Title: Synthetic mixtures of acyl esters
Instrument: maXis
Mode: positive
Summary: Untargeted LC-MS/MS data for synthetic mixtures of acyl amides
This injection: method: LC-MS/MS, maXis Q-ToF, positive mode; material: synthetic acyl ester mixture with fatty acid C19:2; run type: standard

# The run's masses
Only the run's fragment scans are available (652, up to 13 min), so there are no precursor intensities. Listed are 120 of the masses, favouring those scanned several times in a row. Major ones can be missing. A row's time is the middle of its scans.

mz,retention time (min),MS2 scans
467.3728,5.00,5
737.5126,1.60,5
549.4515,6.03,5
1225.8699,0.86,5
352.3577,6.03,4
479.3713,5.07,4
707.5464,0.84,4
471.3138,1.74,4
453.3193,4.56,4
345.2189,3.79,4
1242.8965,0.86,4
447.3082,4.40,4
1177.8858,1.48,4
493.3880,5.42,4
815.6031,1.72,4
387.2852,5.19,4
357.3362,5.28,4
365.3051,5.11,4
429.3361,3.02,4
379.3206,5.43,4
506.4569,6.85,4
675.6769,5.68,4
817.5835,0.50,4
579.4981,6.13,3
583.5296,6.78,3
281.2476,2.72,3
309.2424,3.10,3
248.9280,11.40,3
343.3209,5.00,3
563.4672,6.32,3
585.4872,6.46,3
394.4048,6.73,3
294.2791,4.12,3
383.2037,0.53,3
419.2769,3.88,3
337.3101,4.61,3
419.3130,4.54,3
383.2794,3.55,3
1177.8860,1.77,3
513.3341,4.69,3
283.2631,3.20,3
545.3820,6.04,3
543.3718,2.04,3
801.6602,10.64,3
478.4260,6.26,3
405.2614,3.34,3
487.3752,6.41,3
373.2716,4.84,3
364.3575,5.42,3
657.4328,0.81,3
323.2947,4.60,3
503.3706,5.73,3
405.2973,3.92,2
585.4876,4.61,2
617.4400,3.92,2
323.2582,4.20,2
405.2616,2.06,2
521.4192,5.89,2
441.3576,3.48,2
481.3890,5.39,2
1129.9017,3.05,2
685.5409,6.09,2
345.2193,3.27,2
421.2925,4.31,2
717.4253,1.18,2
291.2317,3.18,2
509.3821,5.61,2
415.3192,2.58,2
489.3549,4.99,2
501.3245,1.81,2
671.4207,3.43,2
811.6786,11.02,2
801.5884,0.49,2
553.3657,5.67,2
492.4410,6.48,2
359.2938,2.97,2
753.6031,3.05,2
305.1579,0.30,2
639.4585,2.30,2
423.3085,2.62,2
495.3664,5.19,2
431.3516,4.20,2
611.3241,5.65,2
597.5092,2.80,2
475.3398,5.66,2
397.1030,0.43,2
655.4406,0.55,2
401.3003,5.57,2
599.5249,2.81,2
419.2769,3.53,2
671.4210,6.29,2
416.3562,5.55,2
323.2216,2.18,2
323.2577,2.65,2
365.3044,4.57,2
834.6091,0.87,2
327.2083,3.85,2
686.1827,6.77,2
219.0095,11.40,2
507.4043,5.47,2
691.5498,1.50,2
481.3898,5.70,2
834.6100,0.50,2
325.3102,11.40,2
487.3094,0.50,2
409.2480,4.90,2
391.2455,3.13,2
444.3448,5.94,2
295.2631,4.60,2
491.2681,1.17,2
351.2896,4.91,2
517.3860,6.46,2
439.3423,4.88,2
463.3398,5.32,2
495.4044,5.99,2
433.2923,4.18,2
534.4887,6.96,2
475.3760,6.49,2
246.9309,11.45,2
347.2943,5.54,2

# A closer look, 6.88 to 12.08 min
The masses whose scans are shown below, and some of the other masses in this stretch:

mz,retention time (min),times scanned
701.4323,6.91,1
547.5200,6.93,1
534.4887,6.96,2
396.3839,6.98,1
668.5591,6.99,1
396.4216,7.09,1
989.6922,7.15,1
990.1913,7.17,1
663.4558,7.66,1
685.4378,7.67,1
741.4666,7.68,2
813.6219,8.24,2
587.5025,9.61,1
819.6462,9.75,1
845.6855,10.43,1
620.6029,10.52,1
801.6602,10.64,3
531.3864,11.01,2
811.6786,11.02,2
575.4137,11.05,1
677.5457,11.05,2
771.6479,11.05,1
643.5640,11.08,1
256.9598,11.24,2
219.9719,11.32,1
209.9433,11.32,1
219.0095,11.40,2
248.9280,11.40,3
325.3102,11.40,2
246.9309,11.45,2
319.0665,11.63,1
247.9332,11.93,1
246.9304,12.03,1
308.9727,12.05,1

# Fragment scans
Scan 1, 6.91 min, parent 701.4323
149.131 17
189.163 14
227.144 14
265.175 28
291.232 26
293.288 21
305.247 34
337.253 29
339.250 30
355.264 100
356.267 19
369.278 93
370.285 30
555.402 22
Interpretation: No confident match or formula.

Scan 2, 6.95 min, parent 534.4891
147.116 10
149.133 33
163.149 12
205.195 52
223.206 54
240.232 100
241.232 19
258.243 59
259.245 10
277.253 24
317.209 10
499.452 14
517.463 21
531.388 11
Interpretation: Composition C34H64NO3+; not identified further.
Annotated peaks:
- 205.195: C15H25+
- 223.206: C15H27O+
- 240.232: C15H30NO+
- 258.243: C15H32NO2+
- 277.253: C19H33O+
- 499.452: C34H59O2+
- 517.463: C34H61O3+

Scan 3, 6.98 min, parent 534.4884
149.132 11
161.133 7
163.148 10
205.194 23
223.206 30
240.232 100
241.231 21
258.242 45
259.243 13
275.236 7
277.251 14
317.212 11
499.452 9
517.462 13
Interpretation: Composition C34H64NO3+; not identified further.
Annotated peaks:
- 205.194: C15H25+
- 223.206: C15H27O+
- 240.232: C15H30NO+
- 258.242: C15H32NO2+
- 275.236: C19H31O+
- 277.251: C19H33O+
- 499.452: C34H59O2+
- 517.462: C34H61O3+

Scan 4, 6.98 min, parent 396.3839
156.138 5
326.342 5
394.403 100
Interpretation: Tentative composition C25H50NO2+. A better scan would help confirm this. Much of the strong signal is not assigned to this ion.

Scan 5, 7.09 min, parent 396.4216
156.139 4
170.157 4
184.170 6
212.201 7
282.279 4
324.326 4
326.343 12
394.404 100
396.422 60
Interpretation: Ranked ion formulas (unconfirmed): C26H54NO+, score 0.63. If right, neutral C26H53NO, [M+H]+. If C26H54NO+: assigned product ions: 326.343 C21H44NO+, 212.201 C13H26NO+, 184.170 C11H22NO+.

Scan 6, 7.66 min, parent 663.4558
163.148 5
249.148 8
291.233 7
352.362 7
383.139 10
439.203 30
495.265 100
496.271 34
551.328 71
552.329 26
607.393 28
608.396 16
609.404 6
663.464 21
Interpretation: Putatively Tris(2,4-di-tert-butylphenyl)phosphate (C42H63O4P, [M+H]+): CC(C)(C)c1ccc(OP(=O)(Oc2ccc(C(C)(C)C)cc2C(C)(C)C)Oc2ccc(C(C)(C)C)cc2C(C)(C)C)c(C(C)(C)C)c1. Compound class: Organic acids and derivatives / Organic phosphoric acids and derivatives.
Annotated peaks:
- 383.139: C22H24O4P+
- 439.203: C26H32O4P+
- 495.265: C30H40O4P+
- 551.328: C34H48O4P+
- 608.396: C38H57O4P+•
- 609.404: C38H58O4P+

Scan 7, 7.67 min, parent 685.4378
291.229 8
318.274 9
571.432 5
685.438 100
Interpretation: Comes out with scan 6, and the two masses fit one molecule, C42H63O4P, as [M+H]+ there and [M+Na]+ here. The ion is then C42H63NaO4P+.

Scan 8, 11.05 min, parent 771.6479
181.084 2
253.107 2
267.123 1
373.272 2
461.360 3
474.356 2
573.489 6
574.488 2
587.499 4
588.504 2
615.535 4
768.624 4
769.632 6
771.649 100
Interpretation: Tentative composition C47H88NaO6+. A better scan would help confirm this.

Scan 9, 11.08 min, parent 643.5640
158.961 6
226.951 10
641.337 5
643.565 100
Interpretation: Tentative composition C42H75O4+. A better scan would help confirm this.

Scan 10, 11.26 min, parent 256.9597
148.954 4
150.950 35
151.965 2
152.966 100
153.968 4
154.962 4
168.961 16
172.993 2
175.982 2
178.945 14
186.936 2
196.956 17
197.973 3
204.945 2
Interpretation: Likely inorganic or metal-containing ion.

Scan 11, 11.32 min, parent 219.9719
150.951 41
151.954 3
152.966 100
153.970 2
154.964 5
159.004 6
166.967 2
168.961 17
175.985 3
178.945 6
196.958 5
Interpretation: Likely inorganic or metal-containing ion.

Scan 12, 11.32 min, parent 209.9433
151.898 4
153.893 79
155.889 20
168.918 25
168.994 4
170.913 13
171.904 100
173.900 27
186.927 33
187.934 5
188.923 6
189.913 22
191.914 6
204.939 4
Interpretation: Likely inorganic or metal-containing ion.

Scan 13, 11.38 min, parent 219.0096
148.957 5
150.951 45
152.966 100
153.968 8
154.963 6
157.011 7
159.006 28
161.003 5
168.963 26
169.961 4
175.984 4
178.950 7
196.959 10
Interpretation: Likely inorganic or metal-containing ion.

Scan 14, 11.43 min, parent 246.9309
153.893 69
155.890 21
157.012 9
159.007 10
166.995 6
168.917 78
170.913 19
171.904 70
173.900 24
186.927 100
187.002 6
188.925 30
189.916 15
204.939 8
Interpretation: Likely inorganic or metal-containing ion.

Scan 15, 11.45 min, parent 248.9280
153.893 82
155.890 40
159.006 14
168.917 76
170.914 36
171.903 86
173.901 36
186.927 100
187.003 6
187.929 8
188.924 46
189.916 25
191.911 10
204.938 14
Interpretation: Likely inorganic or metal-containing ion.

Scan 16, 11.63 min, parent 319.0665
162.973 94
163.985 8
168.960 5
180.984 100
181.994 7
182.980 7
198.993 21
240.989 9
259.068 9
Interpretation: Ranked ion formulas (unconfirmed): C16H16ClN2OS+, score 0.70. If right, neutral C16H15ClN2OS, [M+H]+.

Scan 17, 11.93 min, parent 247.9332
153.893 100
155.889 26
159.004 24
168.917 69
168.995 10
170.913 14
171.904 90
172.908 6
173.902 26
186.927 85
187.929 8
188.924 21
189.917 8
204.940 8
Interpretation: Likely inorganic or metal-containing ion.

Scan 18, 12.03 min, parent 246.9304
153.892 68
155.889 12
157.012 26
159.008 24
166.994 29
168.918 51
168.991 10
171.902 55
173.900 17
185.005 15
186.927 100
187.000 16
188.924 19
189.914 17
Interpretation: Likely inorganic or metal-containing ion.

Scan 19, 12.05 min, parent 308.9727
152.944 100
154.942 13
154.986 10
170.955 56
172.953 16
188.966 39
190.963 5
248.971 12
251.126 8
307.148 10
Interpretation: Likely inorganic or metal-containing ion.

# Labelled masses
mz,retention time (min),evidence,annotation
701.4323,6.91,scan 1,unknown
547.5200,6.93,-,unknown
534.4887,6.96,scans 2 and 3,C34H64NO3+
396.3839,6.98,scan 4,tentatively C25H50NO2+ (the spectrum may be mixed)
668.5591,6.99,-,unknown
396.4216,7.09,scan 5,unknown
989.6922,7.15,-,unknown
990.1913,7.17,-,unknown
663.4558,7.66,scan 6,"putatively Tris(2,4-di-tert-butylphenyl)phosphate, C42H63O4P [M+H]+, usually a lab contaminant"
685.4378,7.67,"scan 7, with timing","probably [M+Na]+ of the molecule that gives 663.4558 (putatively Tris(2,4-di-tert-butylphenyl)phosphate), usually a lab contaminant"
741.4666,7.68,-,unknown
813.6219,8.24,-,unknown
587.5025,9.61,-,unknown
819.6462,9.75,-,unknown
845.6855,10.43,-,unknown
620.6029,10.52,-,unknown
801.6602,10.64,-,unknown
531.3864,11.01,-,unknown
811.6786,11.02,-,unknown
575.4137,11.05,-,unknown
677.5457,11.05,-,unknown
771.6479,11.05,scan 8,tentatively C47H88NaO6+
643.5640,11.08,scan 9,tentatively C42H75O4+
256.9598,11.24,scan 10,probably an inorganic or metal-containing ion
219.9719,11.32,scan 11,probably an inorganic or metal-containing ion
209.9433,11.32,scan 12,probably an inorganic or metal-containing ion
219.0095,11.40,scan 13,probably an inorganic or metal-containing ion
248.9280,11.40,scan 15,probably an inorganic or metal-containing ion
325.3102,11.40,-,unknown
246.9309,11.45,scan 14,probably an inorganic or metal-containing ion
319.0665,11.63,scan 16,unknown
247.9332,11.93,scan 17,probably an inorganic or metal-containing ion
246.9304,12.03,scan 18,probably an inorganic or metal-containing ion
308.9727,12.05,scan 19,probably an inorganic or metal-containing ion

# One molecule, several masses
- At 7.66 min, 2 masses probably come from one molecule, putatively Tris(2,4-di-tert-butylphenyl)phosphate (C42H63O4P), usually a lab contaminant: 663.4558 [M+H]+ and 685.4378 [M+Na]+.